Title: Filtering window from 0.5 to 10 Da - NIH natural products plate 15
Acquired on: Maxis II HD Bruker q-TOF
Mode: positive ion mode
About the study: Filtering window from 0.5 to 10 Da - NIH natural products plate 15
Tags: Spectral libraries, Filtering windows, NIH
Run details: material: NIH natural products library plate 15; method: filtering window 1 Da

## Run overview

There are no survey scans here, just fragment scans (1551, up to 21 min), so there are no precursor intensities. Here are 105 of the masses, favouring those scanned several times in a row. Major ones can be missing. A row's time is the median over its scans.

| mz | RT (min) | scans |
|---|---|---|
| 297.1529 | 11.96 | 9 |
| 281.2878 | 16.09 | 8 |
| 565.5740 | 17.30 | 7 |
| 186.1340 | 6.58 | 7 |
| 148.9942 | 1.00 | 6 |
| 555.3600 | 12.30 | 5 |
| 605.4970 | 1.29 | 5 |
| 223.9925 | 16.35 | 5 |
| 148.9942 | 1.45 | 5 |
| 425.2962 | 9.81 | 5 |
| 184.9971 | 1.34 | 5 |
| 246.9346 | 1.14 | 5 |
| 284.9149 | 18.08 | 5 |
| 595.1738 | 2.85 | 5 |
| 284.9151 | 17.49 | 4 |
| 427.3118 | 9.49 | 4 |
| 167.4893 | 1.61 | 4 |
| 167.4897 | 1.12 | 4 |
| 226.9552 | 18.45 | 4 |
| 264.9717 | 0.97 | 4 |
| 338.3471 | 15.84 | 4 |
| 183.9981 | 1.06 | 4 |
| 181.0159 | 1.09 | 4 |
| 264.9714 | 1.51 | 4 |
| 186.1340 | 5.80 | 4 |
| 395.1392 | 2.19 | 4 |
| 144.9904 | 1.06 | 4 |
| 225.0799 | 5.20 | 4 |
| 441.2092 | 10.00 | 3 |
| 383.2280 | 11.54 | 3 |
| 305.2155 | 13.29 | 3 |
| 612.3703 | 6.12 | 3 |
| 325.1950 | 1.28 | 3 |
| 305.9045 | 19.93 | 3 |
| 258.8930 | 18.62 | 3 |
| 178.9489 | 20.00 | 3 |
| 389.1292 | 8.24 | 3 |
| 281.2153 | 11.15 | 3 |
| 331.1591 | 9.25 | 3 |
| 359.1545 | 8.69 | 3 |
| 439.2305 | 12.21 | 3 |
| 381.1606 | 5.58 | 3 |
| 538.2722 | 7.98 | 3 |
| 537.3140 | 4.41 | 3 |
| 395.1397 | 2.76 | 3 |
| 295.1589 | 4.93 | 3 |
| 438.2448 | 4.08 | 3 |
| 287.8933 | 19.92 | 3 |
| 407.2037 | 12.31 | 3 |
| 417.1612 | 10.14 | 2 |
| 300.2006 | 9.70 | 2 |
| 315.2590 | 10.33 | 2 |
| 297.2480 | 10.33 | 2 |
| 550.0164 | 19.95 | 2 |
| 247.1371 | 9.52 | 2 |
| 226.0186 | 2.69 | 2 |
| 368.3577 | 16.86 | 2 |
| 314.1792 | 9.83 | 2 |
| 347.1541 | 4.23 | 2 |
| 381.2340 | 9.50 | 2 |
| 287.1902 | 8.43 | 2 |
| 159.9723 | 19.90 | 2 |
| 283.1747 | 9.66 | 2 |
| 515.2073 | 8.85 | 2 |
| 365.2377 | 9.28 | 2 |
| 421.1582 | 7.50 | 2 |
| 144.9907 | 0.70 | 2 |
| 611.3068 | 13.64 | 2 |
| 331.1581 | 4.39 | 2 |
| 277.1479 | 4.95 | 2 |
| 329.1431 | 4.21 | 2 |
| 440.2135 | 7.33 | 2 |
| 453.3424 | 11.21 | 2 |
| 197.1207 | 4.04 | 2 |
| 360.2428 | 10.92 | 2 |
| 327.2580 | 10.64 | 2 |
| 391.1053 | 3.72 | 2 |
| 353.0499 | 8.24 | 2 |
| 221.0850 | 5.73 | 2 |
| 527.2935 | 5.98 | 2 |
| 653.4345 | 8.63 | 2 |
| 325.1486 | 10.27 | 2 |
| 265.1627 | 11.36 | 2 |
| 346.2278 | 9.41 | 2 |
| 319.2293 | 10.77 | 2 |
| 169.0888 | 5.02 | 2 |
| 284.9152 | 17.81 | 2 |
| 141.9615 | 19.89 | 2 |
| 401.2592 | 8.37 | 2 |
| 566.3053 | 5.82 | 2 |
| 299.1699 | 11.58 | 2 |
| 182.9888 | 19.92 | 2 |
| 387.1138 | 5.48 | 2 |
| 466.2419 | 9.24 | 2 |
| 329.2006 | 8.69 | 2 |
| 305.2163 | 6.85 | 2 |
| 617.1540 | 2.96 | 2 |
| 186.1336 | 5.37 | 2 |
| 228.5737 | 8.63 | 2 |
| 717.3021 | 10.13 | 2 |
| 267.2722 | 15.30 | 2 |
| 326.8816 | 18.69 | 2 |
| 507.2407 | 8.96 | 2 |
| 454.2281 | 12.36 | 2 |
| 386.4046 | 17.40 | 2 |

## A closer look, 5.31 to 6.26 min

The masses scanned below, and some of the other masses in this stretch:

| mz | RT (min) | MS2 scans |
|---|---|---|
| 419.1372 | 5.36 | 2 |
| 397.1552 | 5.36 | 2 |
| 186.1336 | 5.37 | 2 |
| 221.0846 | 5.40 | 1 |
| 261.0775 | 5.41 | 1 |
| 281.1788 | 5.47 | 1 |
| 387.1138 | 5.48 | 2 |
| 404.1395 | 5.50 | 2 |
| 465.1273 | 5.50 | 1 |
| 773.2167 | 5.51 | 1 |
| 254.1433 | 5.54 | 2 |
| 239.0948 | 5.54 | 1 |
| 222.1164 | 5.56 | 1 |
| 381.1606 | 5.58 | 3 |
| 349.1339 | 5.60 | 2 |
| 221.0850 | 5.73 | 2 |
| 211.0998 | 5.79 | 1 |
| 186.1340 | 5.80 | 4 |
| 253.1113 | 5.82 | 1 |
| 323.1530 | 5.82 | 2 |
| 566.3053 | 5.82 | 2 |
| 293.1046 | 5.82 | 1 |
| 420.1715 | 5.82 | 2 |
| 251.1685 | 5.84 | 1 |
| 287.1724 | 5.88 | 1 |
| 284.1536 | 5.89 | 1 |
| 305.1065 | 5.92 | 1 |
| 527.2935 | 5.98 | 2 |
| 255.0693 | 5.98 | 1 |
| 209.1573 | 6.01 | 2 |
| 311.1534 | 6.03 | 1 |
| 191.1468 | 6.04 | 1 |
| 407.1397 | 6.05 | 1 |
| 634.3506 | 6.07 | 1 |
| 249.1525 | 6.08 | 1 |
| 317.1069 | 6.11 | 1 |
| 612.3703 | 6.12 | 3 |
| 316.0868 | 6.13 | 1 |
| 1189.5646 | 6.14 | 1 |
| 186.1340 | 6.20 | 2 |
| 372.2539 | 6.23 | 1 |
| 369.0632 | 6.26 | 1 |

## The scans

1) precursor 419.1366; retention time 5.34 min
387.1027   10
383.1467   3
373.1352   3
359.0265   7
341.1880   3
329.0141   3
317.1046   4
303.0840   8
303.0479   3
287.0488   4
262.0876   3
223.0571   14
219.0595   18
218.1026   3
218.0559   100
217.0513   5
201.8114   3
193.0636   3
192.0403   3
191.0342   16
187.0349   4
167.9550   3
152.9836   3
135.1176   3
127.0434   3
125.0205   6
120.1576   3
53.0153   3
C19H24NaO9+; most likely C19H24O9 as [M+Na]+. No structure assigned. This scan alone may not settle the call.

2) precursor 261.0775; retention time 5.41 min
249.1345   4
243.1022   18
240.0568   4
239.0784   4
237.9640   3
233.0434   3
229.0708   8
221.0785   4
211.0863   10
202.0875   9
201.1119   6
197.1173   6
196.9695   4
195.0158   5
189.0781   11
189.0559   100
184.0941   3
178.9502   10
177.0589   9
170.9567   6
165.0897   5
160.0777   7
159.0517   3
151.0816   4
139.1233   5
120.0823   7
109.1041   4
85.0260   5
Unknown.

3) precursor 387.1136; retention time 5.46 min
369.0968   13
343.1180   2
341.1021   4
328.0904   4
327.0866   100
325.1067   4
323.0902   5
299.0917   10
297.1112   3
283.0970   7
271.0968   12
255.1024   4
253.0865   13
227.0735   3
Tentatively COc1cc(C2=CC(=O)OC2CC(=O)O)c(OC)c(O)c1-c1ccc(O)cc1 or a related isomer (C20H18O8, [M+H]+).
Chance of each structure for C20H18O8 [M+H]+:
  COc1cc(C2=CC(=O)OC2CC(=O)O)c(OC)c(O)c1-c1ccc(O)cc1: 0.18
  other: 0.82

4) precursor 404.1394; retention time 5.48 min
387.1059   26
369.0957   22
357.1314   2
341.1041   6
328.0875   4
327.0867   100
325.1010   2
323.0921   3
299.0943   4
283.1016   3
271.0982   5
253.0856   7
Elutes with scan 3, and together they fit one molecule, C20H18O8, as [M+H]+ there and [M+NH4]+ here. Tentatively COc1cc(C2=CC(=O)OC2CC(=O)O)c(OC)c(O)c1-c1ccc(O)cc1 or a related isomer (C20H18O8, [M+NH4]+). This scan alone may not settle the call.
Chance of each structure for C20H18O8 [M+NH4]+:
  COc1cc(C2=CC(=O)OC2CC(=O)O)c(OC)c(O)c1-c1ccc(O)cc1: 0.39
  Terphenolide, COc1cc(-c2ccc(O)cc2)c(OC)c(O)c1C1=CC(=O)OC1CC(=O)O: 0.11
  Diferulic acid, COc1cc(C=CC(=O)O)cc(-c2cc(C=CC(=O)O)cc(OC)c2O)c1O: 0.03
  other: 0.47

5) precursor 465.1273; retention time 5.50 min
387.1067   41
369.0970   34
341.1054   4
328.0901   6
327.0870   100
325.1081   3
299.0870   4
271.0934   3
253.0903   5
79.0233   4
Formula candidates: C19H21N4O10+ 0.30.

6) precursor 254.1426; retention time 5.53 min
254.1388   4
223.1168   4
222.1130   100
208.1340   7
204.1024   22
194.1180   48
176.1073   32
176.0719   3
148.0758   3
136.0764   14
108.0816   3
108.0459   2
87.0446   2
C13H20NO4+; most likely C13H19NO4 as [M+H]+. No structure assigned.

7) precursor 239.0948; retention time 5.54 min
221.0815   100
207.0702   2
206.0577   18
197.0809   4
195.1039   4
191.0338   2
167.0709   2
C12H15O5+; most likely C12H14O5 as [M+H]+. No structure assigned.

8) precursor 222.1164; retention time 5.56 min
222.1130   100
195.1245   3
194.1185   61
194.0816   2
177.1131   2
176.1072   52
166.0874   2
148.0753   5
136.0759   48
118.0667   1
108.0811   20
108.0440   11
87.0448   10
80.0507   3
Fragments: 194.1185 C11H16NO2+, 176.1072 C11H14NO+. C12H16NO3+; most likely C12H15NO3 as [M+H]+. No structure assigned.

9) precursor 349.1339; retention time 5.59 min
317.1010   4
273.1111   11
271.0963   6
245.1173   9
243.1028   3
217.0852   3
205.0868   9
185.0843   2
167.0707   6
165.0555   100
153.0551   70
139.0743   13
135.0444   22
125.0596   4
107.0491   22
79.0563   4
Fragments: 165.0555 C9H9O3+, 153.0551 C8H9O3+, 107.0491 C7H7O+. Tentative composition C18H21O7+.

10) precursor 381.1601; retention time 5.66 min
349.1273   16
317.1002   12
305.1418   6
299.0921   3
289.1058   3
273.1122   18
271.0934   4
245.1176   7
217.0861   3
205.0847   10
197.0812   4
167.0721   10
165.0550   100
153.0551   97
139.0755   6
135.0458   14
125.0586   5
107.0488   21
Tentatively COC(=O)c1c(C)cc(OC2=C(C)C(=O)C(O)C(C)(OC)C2O)c(C)c1O (C19H24O8, [M+H]+). Likely class: Benzene and substituted derivatives. This scan alone may not settle the call.
Chance of each structure for C19H24O8 [M+H]+:
  COC(=O)c1c(C)cc(OC2=C(C)C(=O)C(O)C(C)(OC)C2O)c(C)c1O: 0.58
  COC(=O)c1c(C)cc(O)c(C)c1OC1C(=O)C(C)=C(O)C(O)C1(C)OC: 0.20
  other: 0.22

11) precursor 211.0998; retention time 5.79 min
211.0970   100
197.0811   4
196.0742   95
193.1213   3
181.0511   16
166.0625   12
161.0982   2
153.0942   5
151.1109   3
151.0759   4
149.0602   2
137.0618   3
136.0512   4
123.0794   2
Composition C11H15O4+; not identified further.

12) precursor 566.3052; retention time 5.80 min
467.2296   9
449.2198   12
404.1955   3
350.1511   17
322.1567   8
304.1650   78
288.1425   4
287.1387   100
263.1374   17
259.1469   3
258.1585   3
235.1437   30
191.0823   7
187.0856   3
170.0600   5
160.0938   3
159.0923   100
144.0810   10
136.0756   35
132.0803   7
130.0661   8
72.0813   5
C30H40N5O6+; most likely C30H39N5O6 as [M+H]+. No structure assigned. Likely class: Polypeptides.
Chance of each structure for C30H39N5O6 [M+H]+:
  CC(C)C(N)C(=O)NC(Cc1ccc(O)cc1)C(=O)NC(Cc1c[nH]c2ccccc12)C(=O)NC(C(=O)O)C(C)C (in silico): 0.19
  other: 0.81

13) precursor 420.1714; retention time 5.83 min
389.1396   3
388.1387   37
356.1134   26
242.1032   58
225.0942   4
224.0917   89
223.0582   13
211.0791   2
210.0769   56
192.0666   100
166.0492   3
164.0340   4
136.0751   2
C21H26NO8+; most likely C21H25NO8 as [M+H]+. No structure assigned. Likely class: Benzene and substituted derivatives.
Chance of each structure for C21H25NO8 [M+H]+:
  COC(=O)C1=C(C)N=C(C)C(C(=O)OC)C1c1cc(C(=O)OC)c(OC)cc1OC: 0.11
  other: 0.89

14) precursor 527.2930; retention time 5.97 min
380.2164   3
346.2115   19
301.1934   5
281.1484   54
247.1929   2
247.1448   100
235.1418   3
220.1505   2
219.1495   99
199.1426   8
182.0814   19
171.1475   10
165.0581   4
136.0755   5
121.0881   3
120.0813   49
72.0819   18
Assigned ions: 247.1448 C14H19N2O2+, 219.1495 C13H19N2O+, 120.0813 C8H10N+. Tentatively Bilaid B, CC(C)C(NC(=O)C(N)Cc1ccccc1)C(=O)NC(C(=O)NC(Cc1ccc(O)cc1)C(=O)O)C(C)C or a related isomer (C28H38N4O6, [M+H]+). Likely class: Carboxylic acids and derivatives.

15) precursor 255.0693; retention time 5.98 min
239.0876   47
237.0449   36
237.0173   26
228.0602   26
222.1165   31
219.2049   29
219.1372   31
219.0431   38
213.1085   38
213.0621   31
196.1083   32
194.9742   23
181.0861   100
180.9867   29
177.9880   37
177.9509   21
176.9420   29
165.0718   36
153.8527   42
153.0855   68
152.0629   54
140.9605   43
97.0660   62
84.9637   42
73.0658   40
Fragments with one fitting formula: 97.0660 C6H9O+, 73.0658 C4H9O+.

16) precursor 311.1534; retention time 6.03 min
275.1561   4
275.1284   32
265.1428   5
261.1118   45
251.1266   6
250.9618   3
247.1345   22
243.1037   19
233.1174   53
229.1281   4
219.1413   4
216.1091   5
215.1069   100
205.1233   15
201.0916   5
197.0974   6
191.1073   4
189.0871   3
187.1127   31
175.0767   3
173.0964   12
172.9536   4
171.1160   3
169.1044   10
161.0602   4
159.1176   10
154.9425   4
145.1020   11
Assigned ions: 233.1174 C14H17O3+, 215.1069 C14H15O2+. C16H23O6+; most likely C16H22O6 as [M+H]+. No structure assigned.

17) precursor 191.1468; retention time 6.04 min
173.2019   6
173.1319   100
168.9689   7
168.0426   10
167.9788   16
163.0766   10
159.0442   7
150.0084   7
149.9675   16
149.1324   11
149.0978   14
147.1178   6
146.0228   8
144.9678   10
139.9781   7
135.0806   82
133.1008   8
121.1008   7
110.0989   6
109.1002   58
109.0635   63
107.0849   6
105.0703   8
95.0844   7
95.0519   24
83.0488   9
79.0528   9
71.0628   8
Not annotated.

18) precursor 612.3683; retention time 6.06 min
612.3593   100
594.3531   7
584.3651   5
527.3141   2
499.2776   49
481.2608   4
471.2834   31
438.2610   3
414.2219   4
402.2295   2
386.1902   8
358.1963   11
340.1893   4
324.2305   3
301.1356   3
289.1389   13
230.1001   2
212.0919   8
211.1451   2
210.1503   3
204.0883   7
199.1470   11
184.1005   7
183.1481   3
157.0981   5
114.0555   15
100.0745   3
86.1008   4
Tentatively Destruxin Ed1, CCC(C)C1NC(=O)C2CCCN2C(=O)C(CC(O)CO)OC(=O)CCNC(=O)C(C)N(C)C(=O)C(C(C)C)N(C)C1=O or a related isomer (C29H49N5O9, [M+H]+). This scan alone may not settle the call.
Chance of each structure for C29H49N5O9 [M+H]+:
  Destruxin Ed1, CCC(C)C1NC(=O)C2CCCN2C(=O)C(CC(O)CO)OC(=O)CCNC(=O)C(C)N(C)C(=O)C(C(C)C)N(C)C1=O: 0.45
  other: 0.55

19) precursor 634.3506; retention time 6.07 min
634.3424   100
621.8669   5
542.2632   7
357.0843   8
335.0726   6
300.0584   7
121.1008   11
Comes out with scan 18, and the two masses fit one molecule, C29H49N5O9, as [M+H]+ there and [M+Na]+ here. Tentatively Destruxin Ed1, CCC(C)C1NC(=O)C2CCCN2C(=O)C(CC(O)CO)OC(=O)CCNC(=O)C(C)N(C)C(=O)C(C(C)C)N(C)C1=O or a related isomer (C29H49N5O9, [M+Na]+). This ion alone may not settle the call.

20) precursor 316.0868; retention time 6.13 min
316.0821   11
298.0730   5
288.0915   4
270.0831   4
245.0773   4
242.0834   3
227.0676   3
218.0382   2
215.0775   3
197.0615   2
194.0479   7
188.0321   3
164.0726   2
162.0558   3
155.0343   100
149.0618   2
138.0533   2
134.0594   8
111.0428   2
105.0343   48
Tentative composition C16H14NO6+.

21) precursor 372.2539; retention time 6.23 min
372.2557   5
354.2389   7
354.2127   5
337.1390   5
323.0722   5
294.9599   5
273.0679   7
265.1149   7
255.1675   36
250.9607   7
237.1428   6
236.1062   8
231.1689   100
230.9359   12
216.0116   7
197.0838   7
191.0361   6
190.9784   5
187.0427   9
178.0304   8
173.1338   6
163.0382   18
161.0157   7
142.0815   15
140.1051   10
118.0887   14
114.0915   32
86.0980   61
Composition C18H34N3O5+; not identified further. This scan alone may not settle the call.

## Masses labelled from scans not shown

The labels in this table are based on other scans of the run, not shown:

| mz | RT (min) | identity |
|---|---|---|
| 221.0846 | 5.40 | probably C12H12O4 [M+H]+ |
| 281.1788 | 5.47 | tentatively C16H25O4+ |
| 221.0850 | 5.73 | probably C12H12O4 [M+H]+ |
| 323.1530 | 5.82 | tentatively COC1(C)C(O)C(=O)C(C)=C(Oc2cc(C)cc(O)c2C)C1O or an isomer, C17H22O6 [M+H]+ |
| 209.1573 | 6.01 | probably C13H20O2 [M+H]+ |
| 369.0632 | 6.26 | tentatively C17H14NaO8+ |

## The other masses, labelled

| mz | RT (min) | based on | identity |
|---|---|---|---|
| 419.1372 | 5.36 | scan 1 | probably C19H24O9 [M+Na]+ |
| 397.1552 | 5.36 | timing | probably [M+H]+ of the molecule that gives 419.1372 (C19H24O9) |
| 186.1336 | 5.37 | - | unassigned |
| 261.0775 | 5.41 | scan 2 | unassigned |
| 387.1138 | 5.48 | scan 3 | tentatively COc1cc(C2=CC(=O)OC2CC(=O)O)c(OC)c(O)c1-c1ccc(O)cc1 or an isomer, C20H18O8 [M+H]+ |
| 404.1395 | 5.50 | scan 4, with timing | probably [M+NH4]+ of the molecule that gives 387.1138 (C20H18O8) |
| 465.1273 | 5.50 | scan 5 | unassigned |
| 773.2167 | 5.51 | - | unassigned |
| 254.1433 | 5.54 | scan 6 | probably C13H19NO4 [M+H]+ |
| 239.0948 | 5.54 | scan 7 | probably C12H14O5 [M+H]+ |
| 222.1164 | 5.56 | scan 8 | probably C12H15NO3 [M+H]+ |
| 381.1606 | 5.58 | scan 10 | tentatively COC(=O)c1c(C)cc(OC2=C(C)C(=O)C(O)C(C)(OC)C2O)c(C)c1O, C19H24O8 [M+H]+ |
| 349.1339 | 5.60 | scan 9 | tentatively C18H21O7+ |
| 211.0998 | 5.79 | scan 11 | C11H15O4+ |
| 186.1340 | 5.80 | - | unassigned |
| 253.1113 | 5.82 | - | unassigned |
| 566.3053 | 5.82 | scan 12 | probably C30H39N5O6 [M+H]+ |
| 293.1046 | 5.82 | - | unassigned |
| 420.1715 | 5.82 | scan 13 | probably C21H25NO8 [M+H]+ |
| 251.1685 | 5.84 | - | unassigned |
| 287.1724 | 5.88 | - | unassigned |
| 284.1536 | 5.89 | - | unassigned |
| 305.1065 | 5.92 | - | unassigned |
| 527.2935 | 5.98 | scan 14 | tentatively Bilaid B or an isomer, C28H38N4O6 [M+H]+ |
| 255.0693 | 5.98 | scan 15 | unassigned |
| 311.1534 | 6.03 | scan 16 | probably C16H22O6 [M+H]+ |
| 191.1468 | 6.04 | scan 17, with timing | probably [M+H-H2O]+ of the molecule that gives 209.1573 (C13H20O2) |
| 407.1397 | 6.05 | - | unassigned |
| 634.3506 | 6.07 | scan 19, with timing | probably [M+Na]+ of the molecule that gives 612.3703 (tentatively Destruxin Ed1 or an isomer) |
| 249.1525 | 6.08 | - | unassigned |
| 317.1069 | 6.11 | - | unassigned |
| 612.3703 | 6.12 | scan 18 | tentatively Destruxin Ed1 or an isomer, C29H49N5O9 [M+H]+ |
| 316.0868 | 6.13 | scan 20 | tentatively C16H14NO6+ |
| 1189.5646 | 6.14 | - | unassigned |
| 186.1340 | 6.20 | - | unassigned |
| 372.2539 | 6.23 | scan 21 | probably C18H34N3O5+ |

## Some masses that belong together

- At 5.36 min, 2 masses probably come from one molecule, C19H24O9: 419.1372 [M+Na]+ and 397.1552 [M+H]+.
- At 5.48 min, 2 masses probably come from one molecule, tentatively COc1cc(C2=CC(=O)OC2CC(=O)O)c(OC)c(O)c1-c1ccc(O)cc1 or an isomer (C20H18O8): 387.1138 [M+H]+ and 404.1395 [M+NH4]+.
- At 6.01 min, 2 masses probably come from one molecule, C13H20O2: 209.1573 [M+H]+ and 191.1468 [M+H-H2O]+.
- At 6.12 min, 2 masses probably come from one molecule, tentatively Destruxin Ed1 or an isomer (C29H49N5O9): 612.3703 [M+H]+ and 634.3506 [M+Na]+.